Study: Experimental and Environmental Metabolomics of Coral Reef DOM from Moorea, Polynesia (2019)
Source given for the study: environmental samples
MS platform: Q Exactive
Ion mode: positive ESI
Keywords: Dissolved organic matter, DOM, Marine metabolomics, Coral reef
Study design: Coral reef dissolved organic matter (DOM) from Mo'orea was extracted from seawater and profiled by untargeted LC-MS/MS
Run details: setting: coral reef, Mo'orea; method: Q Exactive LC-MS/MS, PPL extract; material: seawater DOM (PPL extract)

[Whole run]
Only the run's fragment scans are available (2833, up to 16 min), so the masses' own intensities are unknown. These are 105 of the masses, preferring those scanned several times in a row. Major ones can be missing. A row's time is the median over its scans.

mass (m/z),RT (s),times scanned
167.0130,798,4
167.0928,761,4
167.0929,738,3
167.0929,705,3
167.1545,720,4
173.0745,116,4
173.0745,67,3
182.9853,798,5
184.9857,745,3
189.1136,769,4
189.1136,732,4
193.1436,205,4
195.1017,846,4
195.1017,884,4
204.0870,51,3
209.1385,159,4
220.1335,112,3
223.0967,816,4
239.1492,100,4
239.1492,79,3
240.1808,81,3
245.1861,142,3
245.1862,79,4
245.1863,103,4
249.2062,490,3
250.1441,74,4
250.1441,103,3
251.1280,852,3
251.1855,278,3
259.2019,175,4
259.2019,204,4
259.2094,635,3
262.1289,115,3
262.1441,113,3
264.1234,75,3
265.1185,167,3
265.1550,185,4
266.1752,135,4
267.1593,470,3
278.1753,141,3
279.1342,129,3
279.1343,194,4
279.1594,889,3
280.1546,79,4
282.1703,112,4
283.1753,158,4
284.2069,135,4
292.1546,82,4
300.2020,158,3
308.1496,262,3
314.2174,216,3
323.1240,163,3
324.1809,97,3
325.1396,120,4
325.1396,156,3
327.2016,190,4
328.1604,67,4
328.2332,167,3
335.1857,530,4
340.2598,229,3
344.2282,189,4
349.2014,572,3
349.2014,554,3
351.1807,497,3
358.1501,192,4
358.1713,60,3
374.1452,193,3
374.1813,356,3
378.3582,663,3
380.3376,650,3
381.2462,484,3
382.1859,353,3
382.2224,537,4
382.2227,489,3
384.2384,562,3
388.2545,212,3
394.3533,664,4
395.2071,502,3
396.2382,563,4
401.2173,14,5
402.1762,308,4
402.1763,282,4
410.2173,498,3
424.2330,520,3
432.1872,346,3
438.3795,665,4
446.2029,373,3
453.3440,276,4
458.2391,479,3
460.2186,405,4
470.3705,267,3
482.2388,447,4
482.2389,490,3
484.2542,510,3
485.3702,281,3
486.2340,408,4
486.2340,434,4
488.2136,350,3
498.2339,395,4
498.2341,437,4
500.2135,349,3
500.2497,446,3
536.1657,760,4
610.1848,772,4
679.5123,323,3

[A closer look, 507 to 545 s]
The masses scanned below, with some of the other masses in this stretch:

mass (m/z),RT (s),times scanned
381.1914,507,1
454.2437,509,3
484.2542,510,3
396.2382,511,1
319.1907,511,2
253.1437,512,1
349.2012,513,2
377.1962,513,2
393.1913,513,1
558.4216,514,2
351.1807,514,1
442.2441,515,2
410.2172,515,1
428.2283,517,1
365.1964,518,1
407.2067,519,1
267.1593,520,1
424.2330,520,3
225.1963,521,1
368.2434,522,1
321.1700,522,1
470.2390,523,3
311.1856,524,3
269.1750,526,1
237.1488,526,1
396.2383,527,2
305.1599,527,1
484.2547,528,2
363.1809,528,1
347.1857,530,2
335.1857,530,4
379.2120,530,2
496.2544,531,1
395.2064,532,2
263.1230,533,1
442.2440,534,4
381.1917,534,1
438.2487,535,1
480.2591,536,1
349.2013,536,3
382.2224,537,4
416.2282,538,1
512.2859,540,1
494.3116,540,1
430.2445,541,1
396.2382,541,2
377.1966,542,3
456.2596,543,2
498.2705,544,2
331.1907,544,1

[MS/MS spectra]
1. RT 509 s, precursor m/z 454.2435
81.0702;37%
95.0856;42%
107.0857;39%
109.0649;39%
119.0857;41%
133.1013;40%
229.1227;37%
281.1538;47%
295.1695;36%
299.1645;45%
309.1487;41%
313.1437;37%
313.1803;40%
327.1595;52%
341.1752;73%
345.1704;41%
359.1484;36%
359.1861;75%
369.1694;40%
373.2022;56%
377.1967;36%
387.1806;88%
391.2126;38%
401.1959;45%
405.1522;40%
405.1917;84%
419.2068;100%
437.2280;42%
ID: C23H36NO8+; most likely C23H32O8 as [M+NH4]+. No structure assigned.
Peak formulas, by exact mass:
  81.0702: C6H9+
  95.0856: C7H11+
  107.0857: C8H11+
  109.0649: C7H9O+
  119.0857: C9H11+
  133.1013: C10H13+
  229.1227: C15H17O2+
  295.1695: C20H23O2+
  309.1487: C20H21O3+
  313.1803: C20H25O3+
  327.1595: C20H23O4+
  341.1752: C21H25O4+
  345.1704: C20H25O5+
  359.1484: C20H23O6+
  359.1861: C21H27O5+
  369.1694: C22H25O5+
  373.2022: C22H29O5+
  377.1967: C21H29O6+ (C2H7NO2 lost)
  387.1806: C22H27O6+
  391.2126: C22H31O6+ (CH5NO2 lost)
  401.1959: C23H29O6+ (2 H2O + NH3 lost)
  405.1917: C22H29O7+
  419.2068: C23H31O7+ (H2O + NH3 lost)

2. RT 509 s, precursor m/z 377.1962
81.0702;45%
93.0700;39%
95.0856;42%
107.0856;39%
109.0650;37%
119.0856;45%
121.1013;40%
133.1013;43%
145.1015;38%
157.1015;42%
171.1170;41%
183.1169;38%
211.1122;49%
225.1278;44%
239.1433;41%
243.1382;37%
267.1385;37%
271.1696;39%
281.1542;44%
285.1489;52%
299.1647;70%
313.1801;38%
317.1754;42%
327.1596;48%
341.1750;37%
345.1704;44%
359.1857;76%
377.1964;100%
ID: The ion is C21H29O6+.
Peak formulas, by exact mass:
  81.0702: C6H9+
  93.0700: C7H9+
  95.0856: C7H11+
  107.0856: C8H11+
  109.0650: C7H9O+
  119.0856: C9H11+
  121.1013: C9H13+
  133.1013: C10H13+
  145.1015: C11H13+
  157.1015: C12H13+
  171.1170: C13H15+
  183.1169: C14H15+
  211.1122: C15H15O+
  225.1278: C16H17O+
  239.1433: C17H19O+
  243.1382: C16H19O2+
  267.1385: C18H19O2+
  271.1696: C18H23O2+
  281.1542: C19H21O2+
  285.1489: C18H21O3+ (C3H8O3 lost)
  299.1647: C19H23O3+ (C2H6O3 lost)
  313.1801: C20H25O3+ (CH2O2 + H2O lost)
  317.1754: C19H25O4+ (C2H4O2 lost)
  327.1596: C20H23O4+
  341.1750: C21H25O4+ (2 H2O lost)
  345.1704: C20H25O5+ (CH4O lost)
  359.1857: C21H27O5+ (H2O lost)
  377.1964: C21H29O6+ (precursor)

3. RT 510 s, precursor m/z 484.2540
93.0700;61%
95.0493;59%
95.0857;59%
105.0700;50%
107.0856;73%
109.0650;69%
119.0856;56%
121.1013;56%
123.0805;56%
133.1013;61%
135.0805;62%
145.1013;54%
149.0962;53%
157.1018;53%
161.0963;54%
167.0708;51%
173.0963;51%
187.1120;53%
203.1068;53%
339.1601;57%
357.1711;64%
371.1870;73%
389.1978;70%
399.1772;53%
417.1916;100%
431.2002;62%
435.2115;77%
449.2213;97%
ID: C24H38NO9+; most likely C24H34O9 as [M+NH4]+. No structure assigned.
Peak formulas, by exact mass:
  93.0700: C7H9+
  95.0493: C6H7O+
  95.0857: C7H11+
  105.0700: C8H9+
  107.0856: C8H11+
  109.0650: C7H9O+
  119.0856: C9H11+
  121.1013: C9H13+
  123.0805: C8H11O+
  133.1013: C10H13+
  135.0805: C9H11O+
  145.1013: C11H13+
  149.0962: C10H13O+
  157.1018: C12H13+
  161.0963: C11H13O+
  167.0708: C9H11O3+
  173.0963: C12H13O+
  187.1120: C13H15O+
  203.1068: C13H15O2+
  339.1601: C21H23O4+
  357.1711: C21H25O5+
  417.1916: C23H29O7+

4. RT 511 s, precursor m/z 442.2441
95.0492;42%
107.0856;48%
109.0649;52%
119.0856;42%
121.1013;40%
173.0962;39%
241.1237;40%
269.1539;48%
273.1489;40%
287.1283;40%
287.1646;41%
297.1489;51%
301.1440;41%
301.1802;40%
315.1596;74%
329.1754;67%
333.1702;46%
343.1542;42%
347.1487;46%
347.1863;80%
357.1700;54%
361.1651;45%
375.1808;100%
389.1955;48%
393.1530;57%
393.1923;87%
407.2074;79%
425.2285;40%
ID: C22H36NO8+; most likely C22H32O8 as [M+NH4]+. No structure assigned.
Peak formulas, by exact mass:
  95.0492: C6H7O+
  107.0856: C8H11+
  109.0649: C7H9O+
  119.0856: C9H11+
  121.1013: C9H13+
  173.0962: C12H13O+
  297.1489: C19H21O3+
  301.1802: C19H25O3+
  315.1596: C19H23O4+
  329.1754: C20H25O4+
  333.1702: C19H25O5+
  343.1542: C20H23O5+
  347.1487: C19H23O6+
  347.1863: C20H27O5+
  357.1700: C21H25O5+
  361.1651: C20H25O6+
  375.1808: C21H27O6+
  389.1955: C22H29O6+ (2 H2O + NH3 lost)
  393.1923: C21H29O7+
  407.2074: C22H31O7+ (H2O + NH3 lost)

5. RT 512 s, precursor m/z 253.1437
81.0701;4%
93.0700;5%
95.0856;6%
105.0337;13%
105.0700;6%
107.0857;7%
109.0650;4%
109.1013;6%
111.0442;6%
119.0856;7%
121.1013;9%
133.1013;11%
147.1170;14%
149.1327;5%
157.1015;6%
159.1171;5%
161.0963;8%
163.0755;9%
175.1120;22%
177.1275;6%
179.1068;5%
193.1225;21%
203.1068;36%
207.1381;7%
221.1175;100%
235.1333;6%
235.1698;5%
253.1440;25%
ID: The ion is C14H21O4+.
Peak formulas, by exact mass:
  81.0701: C6H9+
  93.0700: C7H9+
  95.0856: C7H11+
  105.0337: C7H5O+
  105.0700: C8H9+
  107.0857: C8H11+
  109.0650: C7H9O+
  109.1013: C8H13+
  111.0442: C6H7O2+
  119.0856: C9H11+
  121.1013: C9H13+
  133.1013: C10H13+
  147.1170: C11H15+
  149.1327: C11H17+
  157.1015: C12H13+
  159.1171: C12H15+ (C2H6O4 lost)
  161.0963: C11H13O+ (C3H8O3 lost)
  163.0755: C10H11O2+ (C4H10O2 lost)
  175.1120: C12H15O+ (C2H6O3 lost)
  177.1275: C12H17O+ (C2H4O3 lost)
  179.1068: C11H15O2+ (C3H6O2 lost)
  193.1225: C12H17O2+ (C2H4O2 lost)
  203.1068: C13H15O2+
  207.1381: C13H19O2+ (CH2O2 lost)
  221.1175: C13H17O3+ (CH4O lost)
  235.1333: C14H19O3+ (H2O lost)
  253.1440: C14H21O4+ (precursor)

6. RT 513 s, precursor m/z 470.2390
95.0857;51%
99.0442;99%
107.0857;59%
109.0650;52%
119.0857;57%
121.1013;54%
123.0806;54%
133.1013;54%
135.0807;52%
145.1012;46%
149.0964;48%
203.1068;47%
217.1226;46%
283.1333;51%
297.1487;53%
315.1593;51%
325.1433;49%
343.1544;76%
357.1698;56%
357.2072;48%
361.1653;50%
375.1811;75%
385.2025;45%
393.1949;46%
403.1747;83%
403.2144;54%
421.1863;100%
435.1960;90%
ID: C23H36NO9+; most likely C23H32O9 as [M+NH4]+. No structure assigned.
Peak formulas, by exact mass:
  95.0857: C7H11+
  99.0442: C5H7O2+
  107.0857: C8H11+
  109.0650: C7H9O+
  119.0857: C9H11+
  121.1013: C9H13+
  123.0806: C8H11O+
  133.1013: C10H13+
  135.0807: C9H11O+
  145.1012: C11H13+
  149.0964: C10H13O+
  203.1068: C13H15O2+
  217.1226: C14H17O2+
  325.1433: C20H21O4+
  343.1544: C20H23O5+
  357.1698: C21H25O5+
  357.2072: C22H29O4+
  361.1653: C20H25O6+
  375.1811: C21H27O6+
  403.1747: C22H27O7+
  421.1863: C22H29O8+

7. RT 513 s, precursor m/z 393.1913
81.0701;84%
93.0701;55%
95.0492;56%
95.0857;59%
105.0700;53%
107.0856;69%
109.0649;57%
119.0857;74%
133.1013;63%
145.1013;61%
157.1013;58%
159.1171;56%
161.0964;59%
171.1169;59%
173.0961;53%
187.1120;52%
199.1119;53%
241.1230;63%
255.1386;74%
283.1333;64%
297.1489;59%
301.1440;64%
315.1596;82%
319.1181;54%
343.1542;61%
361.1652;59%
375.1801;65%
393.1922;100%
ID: The ion is C21H29O7+.
Peak formulas, by exact mass:
  81.0701: C6H9+
  93.0701: C7H9+
  95.0492: C6H7O+
  95.0857: C7H11+
  105.0700: C8H9+
  107.0856: C8H11+
  109.0649: C7H9O+
  119.0857: C9H11+
  133.1013: C10H13+
  145.1013: C11H13+
  157.1013: C12H13+
  159.1171: C12H15+
  161.0964: C11H13O+
  171.1169: C13H15+
  173.0961: C12H13O+
  187.1120: C13H15O+
  199.1119: C14H15O+
  241.1230: C16H17O2+
  255.1386: C17H19O2+
  283.1333: C18H19O3+
  297.1489: C19H21O3+
  301.1440: C18H21O4+ (C3H8O3 lost)
  315.1596: C19H23O4+ (C2H6O3 lost)
  319.1181: C17H19O6+ (C4H10O lost)
  343.1542: C20H23O5+
  361.1652: C20H25O6+ (CH4O lost)
  375.1801: C21H27O6+ (H2O lost)
  393.1922: C21H29O7+ (precursor)

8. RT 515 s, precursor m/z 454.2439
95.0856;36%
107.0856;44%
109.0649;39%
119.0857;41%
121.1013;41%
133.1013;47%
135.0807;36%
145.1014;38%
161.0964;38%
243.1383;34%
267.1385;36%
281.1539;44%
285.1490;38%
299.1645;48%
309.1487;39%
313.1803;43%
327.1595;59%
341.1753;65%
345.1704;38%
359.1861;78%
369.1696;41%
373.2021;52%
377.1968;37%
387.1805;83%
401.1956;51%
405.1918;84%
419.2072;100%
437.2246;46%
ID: C23H36NO8+; most likely C23H32O8 as [M+NH4]+. No structure assigned.
Peak formulas, by exact mass:
  95.0856: C7H11+
  107.0856: C8H11+
  109.0649: C7H9O+
  119.0857: C9H11+
  121.1013: C9H13+
  133.1013: C10H13+
  135.0807: C9H11O+
  145.1014: C11H13+
  161.0964: C11H13O+
  243.1383: C16H19O2+
  309.1487: C20H21O3+
  313.1803: C20H25O3+
  327.1595: C20H23O4+
  341.1753: C21H25O4+
  345.1704: C20H25O5+
  359.1861: C21H27O5+
  369.1696: C22H25O5+
  373.2021: C22H29O5+
  377.1968: C21H29O6+ (C2H7NO2 lost)
  387.1805: C22H27O6+
  401.1956: C23H29O6+ (2 H2O + NH3 lost)
  405.1918: C22H29O7+
  419.2072: C23H31O7+ (H2O + NH3 lost)

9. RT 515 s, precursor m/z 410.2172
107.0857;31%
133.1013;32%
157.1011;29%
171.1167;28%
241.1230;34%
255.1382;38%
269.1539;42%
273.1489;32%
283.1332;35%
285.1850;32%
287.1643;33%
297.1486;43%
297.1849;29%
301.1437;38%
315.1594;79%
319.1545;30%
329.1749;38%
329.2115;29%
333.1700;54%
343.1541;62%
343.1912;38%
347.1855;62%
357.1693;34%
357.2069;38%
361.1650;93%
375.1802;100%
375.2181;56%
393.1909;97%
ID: C21H32NO7+; most likely C21H28O7 as [M+NH4]+. No structure assigned.
Peak formulas, by exact mass:
  107.0857: C8H11+
  133.1013: C10H13+
  157.1011: C12H13+
  171.1167: C13H15+
  269.1539: C18H21O2+
  273.1489: C17H21O3+
  283.1332: C18H19O3+
  285.1850: C19H25O2+
  287.1643: C18H23O3+
  297.1486: C19H21O3+
  297.1849: C20H25O2+
  301.1437: C18H21O4+
  315.1594: C19H23O4+
  319.1545: C18H23O5+ (C3H9NO2 lost)
  329.1749: C20H25O4+
  333.1700: C19H25O5+ (C2H7NO2 lost)
  343.1541: C20H23O5+
  347.1855: C20H27O5+ (CH5NO2 lost)
  357.1693: C21H25O5+ (2 H2O + NH3 lost)
  361.1650: C20H25O6+
  375.1802: C21H27O6+ (H2O + NH3 lost)
  393.1909: C21H29O7+ (NH3 lost)

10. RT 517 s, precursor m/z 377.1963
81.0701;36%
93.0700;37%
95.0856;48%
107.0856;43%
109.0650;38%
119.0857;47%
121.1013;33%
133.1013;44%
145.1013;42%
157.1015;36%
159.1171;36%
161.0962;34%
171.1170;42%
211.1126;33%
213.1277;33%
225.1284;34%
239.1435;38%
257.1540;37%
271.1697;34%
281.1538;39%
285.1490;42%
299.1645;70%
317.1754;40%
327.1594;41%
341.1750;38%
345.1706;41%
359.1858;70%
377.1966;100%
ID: The ion is C21H29O6+.
Peak formulas, by exact mass:
  81.0701: C6H9+
  93.0700: C7H9+
  95.0856: C7H11+
  107.0856: C8H11+
  109.0650: C7H9O+
  119.0857: C9H11+
  121.1013: C9H13+
  133.1013: C10H13+
  145.1013: C11H13+
  157.1015: C12H13+
  159.1171: C12H15+
  161.0962: C11H13O+
  171.1170: C13H15+
  211.1126: C15H15O+
  213.1277: C15H17O+
  225.1284: C16H17O+
  239.1435: C17H19O+
  257.1540: C17H21O2+
  271.1697: C18H23O2+
  281.1538: C19H21O2+
  285.1490: C18H21O3+ (C3H8O3 lost)
  299.1645: C19H23O3+ (C2H6O3 lost)
  317.1754: C19H25O4+ (C2H4O2 lost)
  327.1594: C20H23O4+
  341.1750: C21H25O4+ (2 H2O lost)
  345.1706: C20H25O5+ (CH4O lost)
  359.1858: C21H27O5+ (H2O lost)
  377.1966: C21H29O6+ (precursor)

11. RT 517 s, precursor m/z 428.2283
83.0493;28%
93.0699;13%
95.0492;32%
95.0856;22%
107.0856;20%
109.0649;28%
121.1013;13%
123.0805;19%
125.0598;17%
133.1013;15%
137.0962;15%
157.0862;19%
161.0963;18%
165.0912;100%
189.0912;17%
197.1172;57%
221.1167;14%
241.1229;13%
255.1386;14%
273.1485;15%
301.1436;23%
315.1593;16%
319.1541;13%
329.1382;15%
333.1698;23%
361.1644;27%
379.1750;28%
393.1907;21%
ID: The ion is C21H34NO8+.
Peak formulas, by exact mass:
  83.0493: C5H7O+
  93.0699: C7H9+
  95.0492: C6H7O+
  95.0856: C7H11+
  107.0856: C8H11+
  109.0649: C7H9O+
  121.1013: C9H13+
  123.0805: C8H11O+
  125.0598: C7H9O2+
  133.1013: C10H13+
  137.0962: C9H13O+
  157.0862: C8H13O3+
  161.0963: C11H13O+
  165.0912: C10H13O2+
  189.0912: C12H13O2+
  197.1172: C11H17O3+
  221.1167: C13H17O3+
  301.1436: C18H21O4+
  315.1593: C19H23O4+
  319.1541: C18H23O5+
  329.1382: C19H21O5+
  333.1698: C19H25O5+
  361.1644: C20H25O6+
  379.1750: C20H27O7+
  393.1907: C21H29O7+ (H2O + NH3 lost)

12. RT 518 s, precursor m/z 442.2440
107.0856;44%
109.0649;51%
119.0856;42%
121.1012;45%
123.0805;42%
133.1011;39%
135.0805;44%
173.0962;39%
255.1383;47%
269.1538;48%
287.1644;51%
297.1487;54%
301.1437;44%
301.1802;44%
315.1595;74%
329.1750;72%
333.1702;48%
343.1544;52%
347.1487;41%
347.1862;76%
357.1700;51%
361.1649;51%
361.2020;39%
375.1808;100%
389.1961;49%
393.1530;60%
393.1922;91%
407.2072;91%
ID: C22H36NO8+; most likely C22H32O8 as [M+NH4]+. No structure assigned.
Peak formulas, by exact mass:
  107.0856: C8H11+
  109.0649: C7H9O+
  119.0856: C9H11+
  121.1012: C9H13+
  123.0805: C8H11O+
  133.1011: C10H13+
  135.0805: C9H11O+
  173.0962: C12H13O+
  297.1487: C19H21O3+
  301.1802: C19H25O3+
  315.1595: C19H23O4+
  329.1750: C20H25O4+
  333.1702: C19H25O5+
  343.1544: C20H23O5+
  347.1487: C19H23O6+
  347.1862: C20H27O5+
  357.1700: C21H25O5+
  361.1649: C20H25O6+
  361.2020: C21H29O5+
  375.1808: C21H27O6+
  389.1961: C22H29O6+ (2 H2O + NH3 lost)
  393.1922: C21H29O7+
  407.2072: C22H31O7+ (H2O + NH3 lost)

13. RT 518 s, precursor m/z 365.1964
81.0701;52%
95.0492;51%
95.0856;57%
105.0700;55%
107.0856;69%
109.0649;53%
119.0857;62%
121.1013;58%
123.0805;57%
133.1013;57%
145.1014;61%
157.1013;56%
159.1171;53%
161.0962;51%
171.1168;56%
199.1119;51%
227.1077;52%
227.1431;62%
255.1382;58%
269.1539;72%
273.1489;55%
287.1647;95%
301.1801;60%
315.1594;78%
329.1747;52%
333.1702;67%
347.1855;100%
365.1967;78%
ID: C20H29O6+; most likely C20H28O6 as [M+H]+. No structure assigned.
Peak formulas, by exact mass:
  81.0701: C6H9+
  95.0492: C6H7O+
  95.0856: C7H11+
  105.0700: C8H9+
  107.0856: C8H11+
  109.0649: C7H9O+
  119.0857: C9H11+
  121.1013: C9H13+
  123.0805: C8H11O+
  133.1013: C10H13+
  145.1014: C11H13+
  157.1013: C12H13+
  159.1171: C12H15+
  161.0962: C11H13O+
  171.1168: C13H15+
  199.1119: C14H15O+
  227.1431: C16H19O+
  255.1382: C17H19O2+
  269.1539: C18H21O2+
  273.1489: C17H21O3+ (C3H8O3 lost)
  287.1647: C18H23O3+ (C2H6O3 lost)
  301.1801: C19H25O3+ (CH2O2 + H2O lost)
  315.1594: C19H23O4+
  329.1747: C20H25O4+ (2 H2O lost)
  333.1702: C19H25O5+ (CH4O lost)
  347.1855: C20H27O5+ (H2O lost)
  365.1967: C20H29O6+ (precursor)

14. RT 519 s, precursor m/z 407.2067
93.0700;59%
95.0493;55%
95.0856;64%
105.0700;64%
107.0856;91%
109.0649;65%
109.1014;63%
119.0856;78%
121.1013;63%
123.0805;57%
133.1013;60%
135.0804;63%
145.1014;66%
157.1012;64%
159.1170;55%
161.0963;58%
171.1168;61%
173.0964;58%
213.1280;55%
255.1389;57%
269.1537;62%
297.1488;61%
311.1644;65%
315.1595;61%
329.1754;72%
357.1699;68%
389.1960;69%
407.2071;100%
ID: The ion is C22H31O7+.
Peak formulas, by exact mass:
  93.0700: C7H9+
  95.0493: C6H7O+
  95.0856: C7H11+
  105.0700: C8H9+
  107.0856: C8H11+
  109.0649: C7H9O+
  109.1014: C8H13+
  119.0856: C9H11+
  121.1013: C9H13+
  123.0805: C8H11O+
  133.1013: C10H13+
  135.0804: C9H11O+
  145.1014: C11H13+
  157.1012: C12H13+
  159.1170: C12H15+
  161.0963: C11H13O+
  171.1168: C13H15+
  173.0964: C12H13O+
  213.1280: C15H17O+
  255.1389: C17H19O2+
  269.1537: C18H21O2+
  297.1488: C19H21O3+
  311.1644: C20H23O3+
  315.1595: C19H23O4+ (C3H8O3 lost)
  329.1754: C20H25O4+ (C2H6O3 lost)
  357.1699: C21H25O5+
  389.1960: C22H29O6+ (H2O lost)
  407.2071: C22H31O7+ (precursor)

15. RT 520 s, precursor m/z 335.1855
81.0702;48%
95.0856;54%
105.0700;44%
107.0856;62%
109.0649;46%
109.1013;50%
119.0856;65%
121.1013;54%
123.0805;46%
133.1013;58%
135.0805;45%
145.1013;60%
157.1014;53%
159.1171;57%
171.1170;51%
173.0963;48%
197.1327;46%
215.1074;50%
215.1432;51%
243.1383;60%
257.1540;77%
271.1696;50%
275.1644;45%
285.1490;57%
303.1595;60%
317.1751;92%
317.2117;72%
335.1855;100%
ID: The ion is C19H27O5+.
Peak formulas, by exact mass:
  81.0702: C6H9+
  95.0856: C7H11+
  105.0700: C8H9+
  107.0856: C8H11+
  109.0649: C7H9O+
  109.1013: C8H13+
  119.0856: C9H11+
  121.1013: C9H13+
  123.0805: C8H11O+
  133.1013: C10H13+
  135.0805: C9H11O+
  145.1013: C11H13+
  157.1014: C12H13+
  159.1171: C12H15+
  171.1170: C13H15+
  173.0963: C12H13O+
  197.1327: C15H17+
  215.1074: C14H15O2+
  215.1432: C15H19O+
  243.1383: C16H19O2+ (C3H8O3 lost)
  257.1540: C17H21O2+ (C2H6O3 lost)
  271.1696: C18H23O2+ (CH2O2 + H2O lost)
  275.1644: C17H23O3+ (C2H4O2 lost)
  285.1490: C18H21O3+
  303.1595: C18H23O4+ (CH4O lost)
  317.1751: C19H25O4+ (H2O lost)
  335.1855: C19H27O5+ (precursor)

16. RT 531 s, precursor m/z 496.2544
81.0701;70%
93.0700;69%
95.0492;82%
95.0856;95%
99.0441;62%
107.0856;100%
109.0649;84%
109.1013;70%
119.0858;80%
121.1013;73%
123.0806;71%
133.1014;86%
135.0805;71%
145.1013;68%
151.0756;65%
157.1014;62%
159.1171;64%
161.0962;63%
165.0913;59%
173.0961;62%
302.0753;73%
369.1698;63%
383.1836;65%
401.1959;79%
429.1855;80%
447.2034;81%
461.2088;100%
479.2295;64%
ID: Best ion formula, uncertain: C25H38NO9+.
Peak formulas, by exact mass:
  81.0701: C6H9+
  93.0700: C7H9+
  95.0492: C6H7O+
  95.0856: C7H11+
  99.0441: C5H7O2+
  107.0856: C8H11+
  109.0649: C7H9O+
  109.1013: C8H13+
  119.0858: C9H11+
  121.1013: C9H13+
  123.0806: C8H11O+
  133.1014: C10H13+
  135.0805: C9H11O+
  145.1013: C11H13+
  151.0756: C9H11O2+
  157.1014: C12H13+
  159.1171: C12H15+
  161.0962: C11H13O+
  165.0913: C10H13O2+
  173.0961: C12H13O+
  369.1698: C22H25O5+
  401.1959: C23H29O6+
  447.2034: C24H31O8+
  479.2295: C25H35O9+ (NH3 lost)

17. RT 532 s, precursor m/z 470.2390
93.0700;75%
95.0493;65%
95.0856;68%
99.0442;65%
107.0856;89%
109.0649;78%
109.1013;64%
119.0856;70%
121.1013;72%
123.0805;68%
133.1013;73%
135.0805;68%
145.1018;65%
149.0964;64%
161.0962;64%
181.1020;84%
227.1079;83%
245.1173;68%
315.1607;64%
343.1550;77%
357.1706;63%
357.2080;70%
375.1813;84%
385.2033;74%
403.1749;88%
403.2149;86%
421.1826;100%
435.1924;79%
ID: The ion is C23H36NO9+.
Peak formulas, by exact mass:
  93.0700: C7H9+
  95.0493: C6H7O+
  95.0856: C7H11+
  99.0442: C5H7O2+
  107.0856: C8H11+
  109.0649: C7H9O+
  109.1013: C8H13+
  119.0856: C9H11+
  121.1013: C9H13+
  123.0805: C8H11O+
  133.1013: C10H13+
  135.0805: C9H11O+
  145.1018: C11H13+
  149.0964: C10H13O+
  161.0962: C11H13O+
  181.1020: C14H13+
  227.1079: C15H15O2+
  245.1173: C15H17O3+
  343.1550: C20H23O5+
  357.1706: C21H25O5+
  375.1813: C21H27O6+
  403.1749: C22H27O7+

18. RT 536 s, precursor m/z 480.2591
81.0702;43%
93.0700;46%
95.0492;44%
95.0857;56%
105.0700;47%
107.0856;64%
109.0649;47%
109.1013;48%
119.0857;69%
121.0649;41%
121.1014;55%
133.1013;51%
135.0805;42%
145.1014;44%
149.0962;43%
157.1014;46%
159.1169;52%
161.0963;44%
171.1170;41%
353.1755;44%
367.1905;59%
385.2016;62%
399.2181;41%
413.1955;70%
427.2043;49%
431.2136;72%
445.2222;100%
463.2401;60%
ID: C25H38NO8+; most likely C25H34O8 as [M+NH4]+. No structure assigned.
Peak formulas, by exact mass:
  81.0702: C6H9+
  93.0700: C7H9+
  95.0492: C6H7O+
  95.0857: C7H11+
  105.0700: C8H9+
  107.0856: C8H11+
  109.0649: C7H9O+
  109.1013: C8H13+
  119.0857: C9H11+
  121.0649: C8H9O+
  121.1014: C9H13+
  133.1013: C10H13+
  135.0805: C9H11O+
  145.1014: C11H13+
  149.0962: C10H13O+
  157.1014: C12H13+
  159.1169: C12H15+
  161.0963: C11H13O+
  171.1170: C13H15+
  353.1755: C22H25O4+
  367.1905: C23H27O4+
  385.2016: C23H29O5+
  399.2181: C24H31O5+
  413.1955: C24H29O6+
  445.2222: C25H33O7+ (H2O + NH3 lost)

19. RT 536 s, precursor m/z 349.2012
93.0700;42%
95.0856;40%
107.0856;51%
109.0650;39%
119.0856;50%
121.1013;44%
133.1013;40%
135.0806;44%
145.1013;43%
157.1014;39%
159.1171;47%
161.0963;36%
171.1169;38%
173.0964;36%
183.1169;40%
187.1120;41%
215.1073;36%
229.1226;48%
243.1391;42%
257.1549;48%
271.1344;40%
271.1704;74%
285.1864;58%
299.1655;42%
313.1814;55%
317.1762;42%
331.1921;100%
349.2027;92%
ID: The ion is C20H29O5+.
Structure candidates, most likely first:
  CC1=C(C(C)C)CC2(O)C3(C)CC(=O)OC4C(C)CCC3(O)C4(O)C12O as [M+H-H2O]+, p=0.06
  Tricholomalide A, C=C1COC2C3C(=O)CC(C(C)C)C3(C)CC3OC(=O)CC3(C)C12O as [M+H]+, p=0.06
  other, p=0.88
Peak formulas, by exact mass:
  93.0700: C7H9+
  95.0856: C7H11+
  107.0856: C8H11+
  109.0650: C7H9O+
  119.0856: C9H11+
  121.1013: C9H13+
  133.1013: C10H13+
  135.0806: C9H11O+
  145.1013: C11H13+
  157.1014: C12H13+
  159.1171: C12H15+
  161.0963: C11H13O+
  171.1169: C13H15+
  173.0964: C12H13O+
  183.1169: C14H15+
  187.1120: C13H15O+
  215.1073: C14H15O2+
  229.1226: C15H17O2+
  243.1391: C16H19O2+
  257.1549: C17H21O2+ (C3H8O3 lost)
  271.1704: C18H23O2+ (C2H6O3 lost)
  299.1655: C19H23O3+
  317.1762: C19H25O4+ (CH4O lost)
  349.2027: C20H29O5+ (precursor)

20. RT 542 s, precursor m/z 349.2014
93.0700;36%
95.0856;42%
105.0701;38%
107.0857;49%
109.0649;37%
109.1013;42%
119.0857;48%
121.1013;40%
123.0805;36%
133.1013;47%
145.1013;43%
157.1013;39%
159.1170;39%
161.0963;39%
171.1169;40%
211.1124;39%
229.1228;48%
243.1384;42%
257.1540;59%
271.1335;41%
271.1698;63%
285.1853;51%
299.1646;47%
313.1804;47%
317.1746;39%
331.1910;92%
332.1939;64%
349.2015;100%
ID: C20H29O5+; most likely C20H28O5 as [M+H]+. No structure assigned.
Peak formulas, by exact mass:
  93.0700: C7H9+
  95.0856: C7H11+
  105.0701: C8H9+
  107.0857: C8H11+
  109.0649: C7H9O+
  109.1013: C8H13+
  119.0857: C9H11+
  121.1013: C9H13+
  123.0805: C8H11O+
  133.1013: C10H13+
  145.1013: C11H13+
  157.1013: C12H13+
  159.1170: C12H15+
  161.0963: C11H13O+
  171.1169: C13H15+
  229.1228: C15H17O2+
  243.1384: C16H19O2+
  257.1540: C17H21O2+ (C3H8O3 lost)
  271.1335: C17H19O3+
  271.1698: C18H23O2+ (C2H6O3 lost)
  285.1853: C19H25O2+ (CH2O2 + H2O lost)
  299.1646: C19H23O3+
  313.1804: C20H25O3+ (2 H2O lost)
  317.1746: C19H25O4+ (CH4O lost)
  331.1910: C20H27O4+ (H2O lost)
  349.2015: C20H29O5+ (precursor)

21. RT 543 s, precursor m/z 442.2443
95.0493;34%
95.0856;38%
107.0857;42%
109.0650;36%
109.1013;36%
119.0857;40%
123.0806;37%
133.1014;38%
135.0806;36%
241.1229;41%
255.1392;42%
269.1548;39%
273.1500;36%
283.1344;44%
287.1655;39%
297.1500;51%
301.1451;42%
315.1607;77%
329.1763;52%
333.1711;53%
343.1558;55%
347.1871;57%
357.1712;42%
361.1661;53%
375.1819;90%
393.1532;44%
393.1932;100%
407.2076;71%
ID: C22H36NO8+; most likely C22H32O8 as [M+NH4]+. No structure assigned.
Peak formulas, by exact mass:
  95.0493: C6H7O+
  95.0856: C7H11+
  107.0857: C8H11+
  109.0650: C7H9O+
  109.1013: C8H13+
  119.0857: C9H11+
  123.0806: C8H11O+
  133.1014: C10H13+
  135.0806: C9H11O+
  241.1229: C16H17O2+
  333.1711: C19H25O5+
  357.1712: C21H25O5+
  361.1661: C20H25O6+
  375.1819: C21H27O6+
  407.2076: C22H31O7+ (H2O + NH3 lost)

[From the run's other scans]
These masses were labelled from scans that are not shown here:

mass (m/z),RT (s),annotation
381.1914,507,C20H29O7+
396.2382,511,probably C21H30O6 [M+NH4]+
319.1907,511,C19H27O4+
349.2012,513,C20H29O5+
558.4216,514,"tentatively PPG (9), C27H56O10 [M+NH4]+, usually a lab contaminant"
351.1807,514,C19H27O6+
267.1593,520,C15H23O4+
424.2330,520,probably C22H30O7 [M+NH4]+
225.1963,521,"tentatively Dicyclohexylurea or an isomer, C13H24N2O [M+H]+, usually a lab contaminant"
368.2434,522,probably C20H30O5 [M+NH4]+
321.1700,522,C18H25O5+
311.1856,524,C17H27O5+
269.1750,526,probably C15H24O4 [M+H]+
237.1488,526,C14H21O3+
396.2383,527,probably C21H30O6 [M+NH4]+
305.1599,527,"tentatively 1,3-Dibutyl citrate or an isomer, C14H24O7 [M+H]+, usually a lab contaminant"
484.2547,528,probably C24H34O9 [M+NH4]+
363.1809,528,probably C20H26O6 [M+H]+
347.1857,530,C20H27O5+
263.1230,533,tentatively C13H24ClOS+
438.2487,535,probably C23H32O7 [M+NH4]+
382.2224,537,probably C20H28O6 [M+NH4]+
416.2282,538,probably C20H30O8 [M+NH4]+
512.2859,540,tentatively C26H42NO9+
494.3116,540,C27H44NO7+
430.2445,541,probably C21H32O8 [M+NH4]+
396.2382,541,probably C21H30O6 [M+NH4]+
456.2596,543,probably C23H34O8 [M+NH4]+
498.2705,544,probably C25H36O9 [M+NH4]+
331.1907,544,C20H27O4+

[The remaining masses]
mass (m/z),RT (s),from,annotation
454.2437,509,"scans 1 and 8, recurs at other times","probably C23H32O8 [M+NH4]+ (perhaps background, or a peak's tail)"
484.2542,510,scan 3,probably C24H34O9 [M+NH4]+
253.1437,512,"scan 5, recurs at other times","C14H21O4+ (perhaps background, or a peak's tail)"
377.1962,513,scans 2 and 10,C21H29O6+
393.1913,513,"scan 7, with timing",probably [M+H]+ of the molecule that gives 410.2172 (C21H28O7)
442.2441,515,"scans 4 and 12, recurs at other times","probably C22H32O8 [M+NH4]+ (perhaps background, or a peak's tail)"
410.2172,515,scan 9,probably C21H28O7 [M+NH4]+
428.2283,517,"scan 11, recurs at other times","C21H34NO8+ (perhaps background, or a peak's tail)"
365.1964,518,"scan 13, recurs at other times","probably C20H28O6 [M+H]+ (perhaps background, or a peak's tail)"
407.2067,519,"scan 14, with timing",probably [M+H]+ of the molecule that gives 424.2330 (C22H30O7)
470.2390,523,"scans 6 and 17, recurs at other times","probably C23H32O9 [M+NH4]+ (perhaps background, or a peak's tail)"
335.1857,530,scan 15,C19H27O5+
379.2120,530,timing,probably [M+H]+ of the molecule that gives 396.2383 (C21H30O6)
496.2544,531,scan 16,tentatively C25H38NO9+
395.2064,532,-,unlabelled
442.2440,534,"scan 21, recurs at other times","probably C22H32O8 [M+NH4]+ (perhaps background, or a peak's tail)"
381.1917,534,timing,probably [M+H-H2O]+ of the molecule that gives 416.2282 (C20H30O8)
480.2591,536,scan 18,probably C25H34O8 [M+NH4]+
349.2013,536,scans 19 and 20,probably C20H28O5 [M+H]+
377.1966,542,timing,probably [M+H-2H2O]+ of the molecule that gives 430.2445 (C21H32O8)

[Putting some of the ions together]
- At 515 s, 2 masses probably come from one molecule, C21H28O7: 410.2172 [M+NH4]+ and 393.1913 [M+H]+.
- At 520 s, 2 masses probably come from one molecule, C22H30O7: 424.2330 [M+NH4]+ and 407.2067 [M+H]+.
- At 527 s, 2 masses probably come from one molecule, C21H30O6: 396.2383 [M+NH4]+ and 379.2120 [M+H]+.
- At 538 s, 2 masses probably come from one molecule, C20H30O8: 416.2282 [M+NH4]+ and 381.1917 [M+H-H2O]+.
- At 541 s, 2 masses probably come from one molecule, C21H32O8: 430.2445 [M+NH4]+ and 377.1966 [M+H-2H2O]+.